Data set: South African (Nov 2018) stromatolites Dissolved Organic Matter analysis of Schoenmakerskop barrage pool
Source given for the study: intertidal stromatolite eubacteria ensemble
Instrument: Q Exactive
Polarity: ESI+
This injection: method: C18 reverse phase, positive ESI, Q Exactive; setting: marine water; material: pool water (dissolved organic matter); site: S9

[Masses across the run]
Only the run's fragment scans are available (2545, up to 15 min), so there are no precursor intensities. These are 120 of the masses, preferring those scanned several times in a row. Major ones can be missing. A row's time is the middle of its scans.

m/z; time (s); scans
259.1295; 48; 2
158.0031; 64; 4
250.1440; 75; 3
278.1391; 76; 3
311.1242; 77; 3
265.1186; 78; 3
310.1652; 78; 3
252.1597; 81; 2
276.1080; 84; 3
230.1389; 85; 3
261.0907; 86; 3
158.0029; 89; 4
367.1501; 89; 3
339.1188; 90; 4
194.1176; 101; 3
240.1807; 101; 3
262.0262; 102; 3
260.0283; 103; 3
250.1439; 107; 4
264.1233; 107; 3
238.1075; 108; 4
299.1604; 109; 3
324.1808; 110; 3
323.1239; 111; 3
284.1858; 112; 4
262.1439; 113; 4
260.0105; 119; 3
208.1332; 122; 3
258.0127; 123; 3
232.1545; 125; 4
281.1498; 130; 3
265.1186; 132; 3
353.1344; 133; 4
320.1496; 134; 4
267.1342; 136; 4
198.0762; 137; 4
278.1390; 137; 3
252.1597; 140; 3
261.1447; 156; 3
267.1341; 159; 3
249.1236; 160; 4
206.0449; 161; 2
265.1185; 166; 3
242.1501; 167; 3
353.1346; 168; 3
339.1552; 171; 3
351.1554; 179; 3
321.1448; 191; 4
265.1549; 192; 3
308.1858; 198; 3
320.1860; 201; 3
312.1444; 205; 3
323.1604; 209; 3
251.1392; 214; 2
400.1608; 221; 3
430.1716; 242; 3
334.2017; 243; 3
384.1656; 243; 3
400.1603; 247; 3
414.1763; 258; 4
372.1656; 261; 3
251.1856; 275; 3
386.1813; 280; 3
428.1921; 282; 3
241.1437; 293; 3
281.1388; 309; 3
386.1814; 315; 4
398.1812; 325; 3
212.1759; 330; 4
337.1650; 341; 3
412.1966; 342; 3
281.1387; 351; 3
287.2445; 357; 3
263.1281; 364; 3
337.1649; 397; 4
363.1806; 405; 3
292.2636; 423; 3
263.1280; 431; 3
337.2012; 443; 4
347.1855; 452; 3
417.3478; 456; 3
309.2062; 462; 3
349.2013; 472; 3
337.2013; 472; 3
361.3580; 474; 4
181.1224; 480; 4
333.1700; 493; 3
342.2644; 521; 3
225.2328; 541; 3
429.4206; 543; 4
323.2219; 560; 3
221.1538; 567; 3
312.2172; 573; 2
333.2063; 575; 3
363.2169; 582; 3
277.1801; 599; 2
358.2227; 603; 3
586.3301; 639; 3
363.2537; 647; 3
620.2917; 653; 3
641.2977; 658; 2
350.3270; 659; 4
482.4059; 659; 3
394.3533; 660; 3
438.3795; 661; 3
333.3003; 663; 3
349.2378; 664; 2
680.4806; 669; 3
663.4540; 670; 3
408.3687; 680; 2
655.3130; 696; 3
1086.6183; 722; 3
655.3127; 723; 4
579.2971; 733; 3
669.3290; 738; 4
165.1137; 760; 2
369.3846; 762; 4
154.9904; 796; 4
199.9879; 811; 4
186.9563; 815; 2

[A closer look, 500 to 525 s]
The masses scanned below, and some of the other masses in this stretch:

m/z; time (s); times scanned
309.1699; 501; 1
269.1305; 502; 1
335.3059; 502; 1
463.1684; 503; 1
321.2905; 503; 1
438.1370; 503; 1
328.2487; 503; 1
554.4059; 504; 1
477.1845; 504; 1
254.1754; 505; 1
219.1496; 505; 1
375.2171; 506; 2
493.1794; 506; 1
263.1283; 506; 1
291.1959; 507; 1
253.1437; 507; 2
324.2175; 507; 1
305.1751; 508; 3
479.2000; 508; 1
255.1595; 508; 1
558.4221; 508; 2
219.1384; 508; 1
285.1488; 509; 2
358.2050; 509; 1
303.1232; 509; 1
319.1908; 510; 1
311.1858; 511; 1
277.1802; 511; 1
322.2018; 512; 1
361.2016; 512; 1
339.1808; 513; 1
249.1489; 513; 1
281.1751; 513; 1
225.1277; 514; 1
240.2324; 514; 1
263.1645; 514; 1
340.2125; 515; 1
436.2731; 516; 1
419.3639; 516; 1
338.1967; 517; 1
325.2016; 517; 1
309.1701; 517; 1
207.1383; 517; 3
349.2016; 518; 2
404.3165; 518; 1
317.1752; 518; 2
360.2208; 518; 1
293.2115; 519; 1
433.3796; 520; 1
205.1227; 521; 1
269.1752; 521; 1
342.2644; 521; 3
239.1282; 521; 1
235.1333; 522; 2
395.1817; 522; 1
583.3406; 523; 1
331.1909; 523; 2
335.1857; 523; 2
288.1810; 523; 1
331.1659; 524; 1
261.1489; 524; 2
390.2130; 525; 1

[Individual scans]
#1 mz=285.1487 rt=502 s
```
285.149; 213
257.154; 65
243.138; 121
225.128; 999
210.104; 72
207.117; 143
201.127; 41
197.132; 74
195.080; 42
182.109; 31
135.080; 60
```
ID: Ion formula C18H21O3+; adduct and structure open. Estimated probability 1.00.
Assigned peaks:
135.080: C9H11O+
195.080: C14H11O+ loss of C4H10O2
197.132: C15H17+ loss of C3H4O3
201.127: C14H17O+ loss of C4H4O2
207.117: C16H15+ loss of C2H6O3
225.128: C16H17O+ loss of C2H4O2
243.138: C16H19O2+ loss of C2H2O
257.154: C17H21O2+ loss of CO
285.149: precursor

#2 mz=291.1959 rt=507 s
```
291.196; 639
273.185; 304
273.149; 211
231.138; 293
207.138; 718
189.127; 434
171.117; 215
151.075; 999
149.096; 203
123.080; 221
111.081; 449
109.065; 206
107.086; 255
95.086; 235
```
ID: Ion formula C18H27O3+; adduct and structure open. Estimated probability 0.99.
Assigned peaks:
95.086: C7H11+
107.086: C8H11+
109.065: C7H9O+
111.081: C7H11O+
123.080: C8H11O+
149.096: C10H13O+
151.075: C9H11O2+
171.117: C13H15+
189.127: C13H17O+
207.138: C13H19O2+ loss of C5H8O
231.138: C15H19O2+ loss of C3H8O
273.185: C18H25O2+ loss of H2O
291.196: precursor

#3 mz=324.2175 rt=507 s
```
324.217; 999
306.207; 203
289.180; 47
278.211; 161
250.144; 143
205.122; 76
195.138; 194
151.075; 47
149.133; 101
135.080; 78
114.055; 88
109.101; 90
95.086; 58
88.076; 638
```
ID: Ion formula C18H30NO4+; adduct and structure open. Estimated probability 1.00.
Assigned peaks:
88.076: C4H10NO+
95.086: C7H11+
109.101: C8H13+
114.055: C5H8NO2+
135.080: C9H11O+
149.133: C11H17+
151.075: C9H11O2+
195.138: C12H19O2+
205.122: C13H17O2+
250.144: C14H20NO3+ loss of C4H10O
278.211: C17H28NO2+ loss of CH2O2
289.180: C18H25O3+ loss of H2O + NH3
306.207: C18H28NO3+ loss of H2O
324.217: precursor

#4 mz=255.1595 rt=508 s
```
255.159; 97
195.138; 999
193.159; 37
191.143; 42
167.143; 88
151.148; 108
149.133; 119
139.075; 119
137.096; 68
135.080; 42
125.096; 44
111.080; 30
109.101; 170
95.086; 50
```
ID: Ion formula C14H23O4+; adduct and structure open. Estimated probability 0.99.
Assigned peaks:
95.086: C7H11+
109.101: C8H13+
125.096: C8H13O+
135.080: C9H11O+
137.096: C9H13O+
139.075: C8H11O2+
149.133: C11H17+
151.148: C11H19+
167.143: C11H19O+ loss of C3H4O3
191.143: C13H19O+ loss of CH2O2 + H2O
195.138: C12H19O2+ loss of C2H4O2
255.159: precursor

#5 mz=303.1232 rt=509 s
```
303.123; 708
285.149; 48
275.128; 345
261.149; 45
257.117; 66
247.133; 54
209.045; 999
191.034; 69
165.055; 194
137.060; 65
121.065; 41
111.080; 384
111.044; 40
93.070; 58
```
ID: Ion formula C17H19O5+; adduct and structure open. Estimated probability 0.99.
Assigned peaks:
93.070: C7H9+
111.044: C6H7O2+
111.080: C7H11O+
121.065: C8H9O+
137.060: C8H9O2+
165.055: C9H9O3+
191.034: C10H7O4+
209.045: C10H9O5+ loss of C7H10
247.133: C15H19O3+ loss of C2O2
257.117: C16H17O3+ loss of CH2O2
275.128: C16H19O4+ loss of CO
303.123: precursor

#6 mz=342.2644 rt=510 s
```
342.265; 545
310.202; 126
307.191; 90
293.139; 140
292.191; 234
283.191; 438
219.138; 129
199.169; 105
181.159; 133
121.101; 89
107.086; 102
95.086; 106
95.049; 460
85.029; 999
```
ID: Ion formula C19H36NO4+; adduct and structure open. Estimated probability 0.93. Likely class: Fatty Acyls.
Assigned peaks:
85.029: C4H5O2+
95.049: C6H7O+
95.086: C7H11+
107.086: C8H11+
121.101: C9H13+
181.159: C12H21O+
199.169: C12H23O2+
283.191: C16H27O4+ loss of C3H9N
342.265: precursor

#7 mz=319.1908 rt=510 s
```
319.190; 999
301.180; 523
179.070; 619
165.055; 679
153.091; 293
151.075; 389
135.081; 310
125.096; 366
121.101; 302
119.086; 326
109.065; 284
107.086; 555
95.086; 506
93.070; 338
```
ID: Ion formula C19H27O4+; adduct and structure open. Estimated probability 0.99.
Assigned peaks:
93.070: C7H9+
95.086: C7H11+
107.086: C8H11+
109.065: C7H9O+
119.086: C9H11+
121.101: C9H13+
125.096: C8H13O+
135.081: C9H11O+
151.075: C9H11O2+
153.091: C9H13O2+
165.055: C9H9O3+
179.070: C10H11O3+
301.180: C19H25O3+ loss of H2O
319.190: precursor

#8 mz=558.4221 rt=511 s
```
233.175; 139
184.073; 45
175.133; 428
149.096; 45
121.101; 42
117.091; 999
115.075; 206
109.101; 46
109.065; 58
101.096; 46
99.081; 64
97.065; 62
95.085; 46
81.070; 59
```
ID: Tentatively PPG (9), CC(O)COC(C)COC(C)COC(C)COC(C)COC(C)COC(C)COC(C)COC(C)CO (C27H56O10, [M+NH4]+). Estimated probability 0.64. Likely class: Organooxygen compounds.
Candidates for C27H56O10 [M+NH4]+, with the chance of each:
PPG (9), CC(O)COC(C)COC(C)COC(C)COC(C)COC(C)COC(C)COC(C)COC(C)CO 0.64
other 0.36
Assigned peaks:
81.070: C6H9+
95.085: C7H11+
97.065: C6H9O+
99.081: C6H11O+
101.096: C6H13O+
109.065: C7H9O+
109.101: C8H13+
115.075: C6H11O2+
117.091: C6H13O2+
121.101: C9H13+
149.096: C10H13O+
175.133: C9H19O3+
233.175: C12H25O4+

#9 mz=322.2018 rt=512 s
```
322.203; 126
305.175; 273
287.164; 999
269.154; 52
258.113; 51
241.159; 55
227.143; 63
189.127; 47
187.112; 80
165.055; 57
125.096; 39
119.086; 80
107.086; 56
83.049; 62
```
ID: C18H28NO4+; most likely C18H24O4 as [M+NH4]+. No structure assigned. Estimated probability 0.98.
Candidates for C18H24O4 [M+NH4]+, with the chance of each:
CC1=CC(=O)C(C)(CCC(=O)O)C2C3CC4CC12CC4(C)O3 0.14
CC(C=CC1(O)C(C)=C(C2CC2)C(=O)CC1(C)C)=CC(=O)O 0.13
C=CCC1=C(C)C(O)(C=CC(C)=CC(=O)O)C(C)(C)CC1=O 0.06
CC12CCC34CC3(CC(=O)O)C(=O)CCC4C1(C)CCC2=O 0.06
other 0.61
Assigned peaks:
83.049: C5H7O+
107.086: C8H11+
119.086: C9H11+
165.055: C9H9O3+
187.112: C13H15O+
189.127: C13H17O+
227.143: C16H19O+
241.159: C17H21O+
269.154: C18H21O2+ loss of 2 H2O + NH3
287.164: C18H23O3+ loss of H2O + NH3
305.175: C18H25O4+ loss of NH3
322.203: precursor

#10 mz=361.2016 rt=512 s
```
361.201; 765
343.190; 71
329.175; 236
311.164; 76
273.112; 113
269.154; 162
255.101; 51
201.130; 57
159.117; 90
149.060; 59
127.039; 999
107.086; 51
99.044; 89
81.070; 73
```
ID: Ion formula C21H29O5+; adduct and structure open. Estimated probability 1.00.
Assigned peaks:
81.070: C6H9+
99.044: C5H7O2+
107.086: C8H11+
127.039: C6H7O3+
149.060: C9H9O2+
159.117: C12H15+
269.154: C18H21O2+ loss of C3H8O3
273.112: C16H17O4+ loss of C5H12O
311.164: C20H23O3+
329.175: C20H25O4+ loss of CH4O
343.190: C21H27O4+ loss of H2O
361.201: precursor

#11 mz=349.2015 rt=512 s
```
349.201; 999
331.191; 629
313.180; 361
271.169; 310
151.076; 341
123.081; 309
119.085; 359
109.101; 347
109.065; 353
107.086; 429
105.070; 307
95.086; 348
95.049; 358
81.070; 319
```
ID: Ion formula C20H29O5+; adduct and structure open. Estimated probability 1.00.
Assigned peaks:
81.070: C6H9+
95.049: C6H7O+
95.086: C7H11+
105.070: C8H9+
107.086: C8H11+
109.065: C7H9O+
109.101: C8H13+
119.085: C9H11+
123.081: C8H11O+
151.076: C9H11O2+
271.169: C18H23O2+ loss of C2H6O3
313.180: C20H25O3+ loss of 2 H2O
331.191: C20H27O4+ loss of H2O
349.201: precursor

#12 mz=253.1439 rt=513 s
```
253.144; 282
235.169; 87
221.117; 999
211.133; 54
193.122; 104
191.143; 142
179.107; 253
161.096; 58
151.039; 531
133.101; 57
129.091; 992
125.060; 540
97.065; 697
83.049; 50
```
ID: Ion formula C14H21O4+; adduct and structure open. Estimated probability 1.00.
Assigned peaks:
83.049: C5H7O+
97.065: C6H9O+
125.060: C7H9O2+
129.091: C7H13O2+
133.101: C10H13+
151.039: C8H7O3+
161.096: C11H13O+ loss of C3H8O3
179.107: C11H15O2+ loss of C3H6O2
191.143: C13H19O+ loss of CH2O3
193.122: C12H17O2+ loss of C2H4O2
211.133: C12H19O3+ loss of C2H2O
221.117: C13H17O3+ loss of CH4O
253.144: precursor

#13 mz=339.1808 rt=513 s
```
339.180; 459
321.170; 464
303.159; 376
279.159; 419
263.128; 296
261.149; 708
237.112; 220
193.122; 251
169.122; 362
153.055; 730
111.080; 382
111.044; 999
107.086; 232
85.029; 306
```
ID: Ion formula C18H27O6+; adduct and structure open. Estimated probability 1.00.
Assigned peaks:
85.029: C4H5O2+
107.086: C8H11+
111.044: C6H7O2+
111.080: C7H11O+
153.055: C8H9O3+
169.122: C10H17O2+
193.122: C12H17O2+
237.112: C13H17O4+
261.149: C16H21O3+ loss of C2H6O3
263.128: C15H19O4+ loss of C3H8O2
279.159: C16H23O4+ loss of C2H4O2
303.159: C18H23O4+ loss of 2 H2O
321.170: C18H25O5+ loss of H2O
339.180: precursor

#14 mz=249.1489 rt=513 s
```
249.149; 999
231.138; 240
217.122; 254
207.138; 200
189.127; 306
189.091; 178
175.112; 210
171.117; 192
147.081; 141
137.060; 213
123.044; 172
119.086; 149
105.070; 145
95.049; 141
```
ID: Ion formula C15H21O3+; adduct and structure open. Estimated probability 1.00.
Assigned peaks:
95.049: C6H7O+
105.070: C8H9+
119.086: C9H11+
123.044: C7H7O2+
137.060: C8H9O2+
147.081: C10H11O+
171.117: C13H15+ loss of C2H6O3
175.112: C12H15O+ loss of C3H6O2
189.091: C12H13O2+ loss of C3H8O
189.127: C13H17O+ loss of C2H4O2
207.138: C13H19O2+ loss of C2H2O
217.122: C14H17O2+ loss of CH4O
231.138: C15H19O2+ loss of H2O
249.149: precursor

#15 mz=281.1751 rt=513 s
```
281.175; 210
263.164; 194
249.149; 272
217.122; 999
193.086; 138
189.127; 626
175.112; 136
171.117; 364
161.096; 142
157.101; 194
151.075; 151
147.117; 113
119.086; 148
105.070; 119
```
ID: Ion formula C16H25O4+; adduct and structure open. Estimated probability 1.00.
Assigned peaks:
105.070: C8H9+
119.086: C9H11+
147.117: C11H15+
151.075: C9H11O2+
161.096: C11H13O+
171.117: C13H15+
175.112: C12H15O+
189.127: C13H17O+ loss of C3H8O3
193.086: C11H13O3+ loss of C5H12O
217.122: C14H17O2+
249.149: C15H21O3+ loss of CH4O
263.164: C16H23O3+ loss of H2O
281.175: precursor

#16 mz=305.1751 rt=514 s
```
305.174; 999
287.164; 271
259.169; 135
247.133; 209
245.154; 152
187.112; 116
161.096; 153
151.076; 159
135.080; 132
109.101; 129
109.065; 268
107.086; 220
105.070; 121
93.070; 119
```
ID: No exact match. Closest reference: Dihydroartemisinin, CC1CCC2C(C)C(O)OC3OC4(C)CCC1C32OO4 ([M+H-2H2O]+ 249.1485), shifted by +56.0262 (+C3H4O). (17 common, 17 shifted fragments) Ion formula C18H25O4+. The link is tentative.
Assigned peaks:
93.070: C7H9+
105.070: C8H9+
107.086: C8H11+
109.065: C7H9O+
135.080: C9H11O+
151.076: C9H11O2+
161.096: C11H13O+
187.112: C13H15O+
245.154: C16H21O2+ loss of C2H4O2
247.133: C15H19O3+ loss of C3H6O
259.169: C17H23O2+ loss of CH2O2
287.164: C18H23O3+ loss of H2O
305.174: precursor

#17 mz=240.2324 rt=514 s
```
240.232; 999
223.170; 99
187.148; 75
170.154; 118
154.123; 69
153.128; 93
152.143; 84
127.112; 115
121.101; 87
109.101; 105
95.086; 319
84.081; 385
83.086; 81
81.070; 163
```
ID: Ion formula C15H30NO+; adduct and structure open. Estimated probability 0.99.
Assigned peaks:
81.070: C6H9+
83.086: C6H11+
84.081: C5H10N+
95.086: C7H11+
109.101: C8H13+
121.101: C9H13+
127.112: C8H15O+
152.143: C10H18N+ loss of C5H12O
153.128: C10H17O+ loss of C5H13N
154.123: C9H16NO+ loss of C6H14
170.154: C10H20NO+ loss of C5H10
240.232: precursor

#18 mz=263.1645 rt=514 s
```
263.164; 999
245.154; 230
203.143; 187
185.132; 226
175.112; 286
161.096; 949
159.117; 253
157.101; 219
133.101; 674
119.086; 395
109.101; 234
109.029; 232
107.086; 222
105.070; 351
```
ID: Ion formula C16H23O3+; adduct and structure open. Estimated probability 1.00.
Assigned peaks:
105.070: C8H9+
107.086: C8H11+
109.029: C6H5O2+
109.101: C8H13+
119.086: C9H11+
133.101: C10H13+
157.101: C12H13+
159.117: C12H15+
161.096: C11H13O+
175.112: C12H15O+ loss of C4H8O2
185.132: C14H17+ loss of C2H6O3
203.143: C14H19O+ loss of C2H4O2
245.154: C16H21O2+ loss of H2O
263.164: precursor

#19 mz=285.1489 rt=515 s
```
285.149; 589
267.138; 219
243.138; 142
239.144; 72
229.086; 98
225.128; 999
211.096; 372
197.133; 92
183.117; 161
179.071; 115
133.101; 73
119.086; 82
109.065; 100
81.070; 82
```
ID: Ion formula C18H21O3+; adduct and structure open. Estimated probability 1.00.
Assigned peaks:
81.070: C6H9+
109.065: C7H9O+
119.086: C9H11+
133.101: C10H13+
179.071: C10H11O3+
183.117: C14H15+
197.133: C15H17+ loss of C3H4O3
225.128: C16H17O+ loss of C2H4O2
229.086: C14H13O3+ loss of C4H8
239.144: C17H19O+ loss of CH2O2
243.138: C16H19O2+ loss of C2H2O
267.138: C18H19O2+ loss of H2O
285.149: precursor

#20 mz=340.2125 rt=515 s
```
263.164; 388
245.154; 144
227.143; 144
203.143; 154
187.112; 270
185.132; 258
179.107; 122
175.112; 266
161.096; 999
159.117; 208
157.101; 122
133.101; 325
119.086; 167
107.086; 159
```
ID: C18H30NO5+; most likely C18H26O5 as [M+NH4]+. No structure assigned. Estimated probability 0.99.
Assigned peaks:
107.086: C8H11+
119.086: C9H11+
133.101: C10H13+
157.101: C12H13+
159.117: C12H15+
161.096: C11H13O+
175.112: C12H15O+
179.107: C11H15O2+
185.132: C14H17+
187.112: C13H15O+
203.143: C14H19O+
227.143: C16H19O+
245.154: C16H21O2+
263.164: C16H23O3+ loss of C2H7NO2

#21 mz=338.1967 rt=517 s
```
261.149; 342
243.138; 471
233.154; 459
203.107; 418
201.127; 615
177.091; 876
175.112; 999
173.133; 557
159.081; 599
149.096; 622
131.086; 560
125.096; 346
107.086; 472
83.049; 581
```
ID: Ion formula C18H28NO5+; adduct and structure open. Estimated probability 0.99.
Assigned peaks:
83.049: C5H7O+
107.086: C8H11+
125.096: C8H13O+
131.086: C10H11+
149.096: C10H13O+
159.081: C11H11O+
173.133: C13H17+
175.112: C12H15O+
177.091: C11H13O2+
201.127: C14H17O+
203.107: C13H15O2+
233.154: C15H21O2+
243.138: C16H19O2+
261.149: C16H21O3+ loss of C2H7NO2

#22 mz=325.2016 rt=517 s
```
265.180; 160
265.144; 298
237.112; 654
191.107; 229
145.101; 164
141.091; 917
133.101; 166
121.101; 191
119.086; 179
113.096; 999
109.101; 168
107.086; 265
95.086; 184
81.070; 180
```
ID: Ion formula C18H29O5+; adduct and structure open. Estimated probability 0.91.
Assigned peaks:
81.070: C6H9+
95.086: C7H11+
107.086: C8H11+
109.101: C8H13+
113.096: C7H13O+
119.086: C9H11+
121.101: C9H13+
133.101: C10H13+
141.091: C8H13O2+
145.101: C11H13+
191.107: C12H15O2+
237.112: C13H17O4+ loss of C5H12O
265.144: C15H21O4+ loss of C3H8O
265.180: C16H25O3+ loss of C2H4O2

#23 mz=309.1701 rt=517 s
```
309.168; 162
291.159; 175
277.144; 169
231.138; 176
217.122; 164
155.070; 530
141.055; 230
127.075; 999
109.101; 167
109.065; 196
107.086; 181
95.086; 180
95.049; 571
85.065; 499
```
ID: Ion formula C17H25O5+; adduct and structure open. Estimated probability 0.98.
Assigned peaks:
85.065: C5H9O+
95.049: C6H7O+
95.086: C7H11+
107.086: C8H11+
109.065: C7H9O+
109.101: C8H13+
127.075: C7H11O2+
141.055: C7H9O3+
155.070: C8H11O3+
217.122: C14H17O2+ loss of C3H8O3
231.138: C15H19O2+ loss of C2H6O3
277.144: C16H21O4+ loss of CH4O
291.159: C17H23O4+ loss of H2O
309.168: precursor

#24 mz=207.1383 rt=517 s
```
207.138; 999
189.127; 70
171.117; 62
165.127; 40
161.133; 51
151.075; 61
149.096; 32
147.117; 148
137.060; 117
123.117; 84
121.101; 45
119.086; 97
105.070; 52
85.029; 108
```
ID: Ion formula C13H19O2+; adduct and structure open. Estimated probability 1.00.
Assigned peaks:
85.029: C4H5O2+
105.070: C8H9+
119.086: C9H11+ loss of C4H8O2
121.101: C9H13+ loss of C4H6O2
123.117: C9H15+ loss of C4H4O2
137.060: C8H9O2+ loss of C5H10
147.117: C11H15+ loss of C2H4O2
149.096: C10H13O+ loss of C3H6O
151.075: C9H11O2+ loss of C4H8
161.133: C12H17+ loss of CH2O2
165.127: C11H17O+ loss of C2H2O
171.117: C13H15+ loss of 2 H2O
189.127: C13H17O+ loss of H2O
207.138: precursor

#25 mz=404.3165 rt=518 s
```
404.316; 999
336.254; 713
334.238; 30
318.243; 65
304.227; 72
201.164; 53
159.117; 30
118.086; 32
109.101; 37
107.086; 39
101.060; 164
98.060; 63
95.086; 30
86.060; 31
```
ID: Ion formula C25H42NO3+; adduct and structure open. Estimated probability 0.97.
Assigned peaks:
86.060: C4H8NO+
95.086: C7H11+
98.060: C5H8NO+
101.060: C5H9O2+
107.086: C8H11+
109.101: C8H13+
118.086: C5H12NO2+
159.117: C12H15+
201.164: C15H21+
304.227: C19H30NO2+
318.243: C20H32NO2+ loss of C5H10O
334.238: C20H32NO3+ loss of C5H10
336.254: C20H34NO3+ loss of C5H8
404.316: precursor

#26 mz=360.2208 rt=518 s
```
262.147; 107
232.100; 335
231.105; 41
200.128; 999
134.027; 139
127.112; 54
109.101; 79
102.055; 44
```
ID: Best ion formula, uncertain: C18H34NO4S+. Estimated probability 0.67.
Assigned peaks:
102.055: C4H8NO2+
109.101: C8H13+
127.112: C8H15O+
134.027: C4H8NO2S+
200.128: C10H18NO3+
231.105: C11H19O3S+
232.100: C10H18NO3S+
262.147: C12H24NO3S+ loss of C6H10O

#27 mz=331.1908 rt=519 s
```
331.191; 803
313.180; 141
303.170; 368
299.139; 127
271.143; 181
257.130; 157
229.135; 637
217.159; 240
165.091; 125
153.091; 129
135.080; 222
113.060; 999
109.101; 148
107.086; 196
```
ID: Ion formula C20H27O4+; adduct and structure open. Estimated probability 1.00.
Assigned peaks:
107.086: C8H11+
109.101: C8H13+
113.060: C6H9O2+
135.080: C9H11O+
153.091: C9H13O2+
165.091: C10H13O2+
217.159: C15H21O+
313.180: C20H25O3+ loss of H2O
331.191: precursor

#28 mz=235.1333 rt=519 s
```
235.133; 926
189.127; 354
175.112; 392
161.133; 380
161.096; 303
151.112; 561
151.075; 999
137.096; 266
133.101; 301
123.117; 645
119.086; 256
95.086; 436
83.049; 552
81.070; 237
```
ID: Ion formula C14H19O3+; adduct and structure open. Estimated probability 1.00.
Assigned peaks:
81.070: C6H9+
83.049: C5H7O+
95.086: C7H11+
119.086: C9H11+
123.117: C9H15+
133.101: C10H13+
137.096: C9H13O+ loss of C5H6O2
151.075: C9H11O2+ loss of C5H8O
151.112: C10H15O+ loss of C4H4O2
161.096: C11H13O+ loss of C3H6O2
161.133: C12H17+ loss of C2H2O3
175.112: C12H15O+ loss of C2H4O2
189.127: C13H17O+ loss of CH2O2
235.133: precursor

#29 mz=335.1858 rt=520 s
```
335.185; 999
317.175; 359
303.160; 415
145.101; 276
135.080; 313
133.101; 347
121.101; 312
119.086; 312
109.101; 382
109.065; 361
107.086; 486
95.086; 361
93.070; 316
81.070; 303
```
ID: Ion formula C19H27O5+; adduct and structure open. Estimated probability 1.00.
Assigned peaks:
81.070: C6H9+
93.070: C7H9+
95.086: C7H11+
107.086: C8H11+
109.065: C7H9O+
109.101: C8H13+
119.086: C9H11+
121.101: C9H13+
133.101: C10H13+
135.080: C9H11O+
145.101: C11H13+
303.160: C18H23O4+ loss of CH4O
317.175: C19H25O4+ loss of H2O
335.185: precursor

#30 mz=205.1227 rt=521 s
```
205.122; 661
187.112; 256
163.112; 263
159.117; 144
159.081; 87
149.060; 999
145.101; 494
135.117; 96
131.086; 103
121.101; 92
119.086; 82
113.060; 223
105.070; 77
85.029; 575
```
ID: Ion formula C13H17O2+; adduct and structure open. Estimated probability 1.00.
Assigned peaks:
85.029: C4H5O2+
105.070: C8H9+
113.060: C6H9O2+ loss of C7H8
119.086: C9H11+ loss of C4H6O2
121.101: C9H13+ loss of C4H4O2
131.086: C10H11+ loss of C3H6O2
135.117: C10H15+ loss of C3H2O2
145.101: C11H13+ loss of C2H4O2
149.060: C9H9O2+ loss of C4H8
159.081: C11H11O+ loss of C2H6O
159.117: C12H15+ loss of CH2O2
163.112: C11H15O+ loss of C2H2O
187.112: C13H15O+ loss of H2O
205.122: precursor

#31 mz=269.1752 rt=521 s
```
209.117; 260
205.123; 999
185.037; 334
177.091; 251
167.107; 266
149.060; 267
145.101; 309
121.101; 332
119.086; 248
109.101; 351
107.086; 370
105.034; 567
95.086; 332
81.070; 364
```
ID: Ion formula C15H25O4+; adduct and structure open. Estimated probability 1.00.
Assigned peaks:
81.070: C6H9+
95.086: C7H11+
105.034: C7H5O+
107.086: C8H11+
109.101: C8H13+
119.086: C9H11+
121.101: C9H13+
145.101: C11H13+
167.107: C10H15O2+
205.123: C13H17O2+
209.117: C12H17O3+ loss of C3H8O

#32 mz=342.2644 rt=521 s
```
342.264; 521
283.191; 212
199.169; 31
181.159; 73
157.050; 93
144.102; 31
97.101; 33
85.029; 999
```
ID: Fragments are those of a acylcarnitine. Mass fits CAR 12:1, C19H35NO4, as [M+H]+.
Assigned peaks:
85.029: C4H5O2+
157.050: C7H9O4+
181.159: C12H21O+
283.191: C16H27O4+ loss of C3H9N
342.264: precursor

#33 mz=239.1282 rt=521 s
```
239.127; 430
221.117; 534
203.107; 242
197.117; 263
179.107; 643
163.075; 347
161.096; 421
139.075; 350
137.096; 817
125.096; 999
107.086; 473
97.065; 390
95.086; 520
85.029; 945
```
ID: Ion formula C13H19O4+; adduct and structure open. Estimated probability 1.00.
Assigned peaks:
85.029: C4H5O2+
95.086: C7H11+
97.065: C6H9O+
107.086: C8H11+
125.096: C8H13O+
137.096: C9H13O+
139.075: C8H11O2+
161.096: C11H13O+ loss of C2H6O3
163.075: C10H11O2+ loss of C3H8O2
179.107: C11H15O2+ loss of C2H4O2
197.117: C11H17O3+ loss of C2H2O
203.107: C13H15O2+ loss of 2 H2O
221.117: C13H17O3+ loss of H2O
239.127: precursor

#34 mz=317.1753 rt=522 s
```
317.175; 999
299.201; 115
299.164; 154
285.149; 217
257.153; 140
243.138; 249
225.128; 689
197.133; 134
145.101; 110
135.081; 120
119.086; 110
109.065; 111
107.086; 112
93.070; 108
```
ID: Ion formula C19H25O4+; adduct and structure open. Estimated probability 0.99.
Assigned peaks:
93.070: C7H9+
107.086: C8H11+
109.065: C7H9O+
119.086: C9H11+
135.081: C9H11O+
145.101: C11H13+
197.133: C15H17+
225.128: C16H17O+ loss of C3H8O3
243.138: C16H19O2+ loss of C3H6O2
257.153: C17H21O2+ loss of C2H4O2
285.149: C18H21O3+ loss of CH4O
299.164: C19H23O3+ loss of H2O
317.175: precursor

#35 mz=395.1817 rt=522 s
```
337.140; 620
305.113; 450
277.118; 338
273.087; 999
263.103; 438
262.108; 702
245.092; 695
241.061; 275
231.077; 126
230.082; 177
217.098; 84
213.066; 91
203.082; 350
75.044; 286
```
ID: Low-mass fragments fit 75.044 C3H7O2+. Formula candidates: C19H27N2O7+, score 0.40. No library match.

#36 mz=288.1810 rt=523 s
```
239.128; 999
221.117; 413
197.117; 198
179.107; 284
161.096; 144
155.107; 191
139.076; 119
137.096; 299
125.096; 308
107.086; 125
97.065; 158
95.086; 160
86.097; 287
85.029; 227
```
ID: Best ion formula, uncertain: C14H26NO5+. Estimated probability 0.81.
Candidates for C14H22O5 [M+NH4]+, with the chance of each:
COC(=O)CCC1CCCC(CCC(=O)OC)C1=O 0.17
other 0.83
Assigned peaks:
85.029: C4H5O2+
86.097: C5H12N+
95.086: C7H11+
97.065: C6H9O+
107.086: C8H11+
125.096: C8H13O+
137.096: C9H13O+
139.076: C8H11O2+
155.107: C9H15O2+
161.096: C11H13O+
179.107: C11H15O2+
197.117: C11H17O3+ loss of C3H9NO2
221.117: C13H17O3+
239.128: C13H19O4+

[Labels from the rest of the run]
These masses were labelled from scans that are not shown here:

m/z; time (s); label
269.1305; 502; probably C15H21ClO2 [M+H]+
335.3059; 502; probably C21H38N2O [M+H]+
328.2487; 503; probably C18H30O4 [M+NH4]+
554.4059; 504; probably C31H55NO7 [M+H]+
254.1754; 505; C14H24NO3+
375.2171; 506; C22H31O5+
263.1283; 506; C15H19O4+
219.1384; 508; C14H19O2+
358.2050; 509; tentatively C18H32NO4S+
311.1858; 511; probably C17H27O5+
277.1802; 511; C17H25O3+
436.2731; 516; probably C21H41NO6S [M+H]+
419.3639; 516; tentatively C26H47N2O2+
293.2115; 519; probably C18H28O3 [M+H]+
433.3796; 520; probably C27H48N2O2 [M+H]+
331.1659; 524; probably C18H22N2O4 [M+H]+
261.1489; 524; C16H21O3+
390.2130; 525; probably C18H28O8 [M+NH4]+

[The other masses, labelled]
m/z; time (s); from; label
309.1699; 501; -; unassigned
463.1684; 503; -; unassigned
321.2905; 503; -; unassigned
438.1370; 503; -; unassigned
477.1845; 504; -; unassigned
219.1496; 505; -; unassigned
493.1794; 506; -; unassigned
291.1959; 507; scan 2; C18H27O3+
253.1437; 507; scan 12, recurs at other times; C14H21O4+ (perhaps background, or a peak's tail)
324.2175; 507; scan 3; C18H30NO4+
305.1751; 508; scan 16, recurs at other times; C18H25O4+ (perhaps background, or a peak's tail)
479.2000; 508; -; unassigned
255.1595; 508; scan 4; C14H23O4+
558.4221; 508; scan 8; tentatively PPG (9), C27H56O10 [M+NH4]+, usually a lab contaminant
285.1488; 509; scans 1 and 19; C18H21O3+
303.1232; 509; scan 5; C17H19O5+
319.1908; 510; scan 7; C19H27O4+
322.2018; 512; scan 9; probably C18H24O4 [M+NH4]+
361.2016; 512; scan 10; C21H29O5+
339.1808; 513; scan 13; C18H27O6+
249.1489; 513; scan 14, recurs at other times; C15H21O3+ (perhaps background, or a peak's tail)
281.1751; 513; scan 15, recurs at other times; C16H25O4+ (perhaps background, or a peak's tail)
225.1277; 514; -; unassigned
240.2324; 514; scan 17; C15H30NO+
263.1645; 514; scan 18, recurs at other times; C16H23O3+ (perhaps background, or a peak's tail)
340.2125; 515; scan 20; probably C18H26O5 [M+NH4]+
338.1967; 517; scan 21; C18H28NO5+
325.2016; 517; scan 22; C18H29O5+
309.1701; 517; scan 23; C17H25O5+
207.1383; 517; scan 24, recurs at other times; C13H19O2+ (perhaps background, or a peak's tail)
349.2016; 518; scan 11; C20H29O5+
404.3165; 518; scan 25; C25H42NO3+
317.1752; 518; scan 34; C19H25O4+
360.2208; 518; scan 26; tentatively C18H34NO4S+
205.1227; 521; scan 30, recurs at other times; C13H17O2+ (perhaps background, or a peak's tail)
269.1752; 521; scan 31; C15H25O4+
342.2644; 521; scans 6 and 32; CAR 12:1, C19H35NO4 [M+H]+
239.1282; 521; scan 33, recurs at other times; C13H19O4+ (perhaps background, or a peak's tail)
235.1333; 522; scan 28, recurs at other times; C14H19O3+ (perhaps background, or a peak's tail)
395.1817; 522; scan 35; unassigned
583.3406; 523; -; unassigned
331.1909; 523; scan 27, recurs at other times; C20H27O4+ (perhaps background, or a peak's tail)
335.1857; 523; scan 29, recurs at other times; C19H27O5+ (perhaps background, or a peak's tail)
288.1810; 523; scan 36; tentatively C14H26NO5+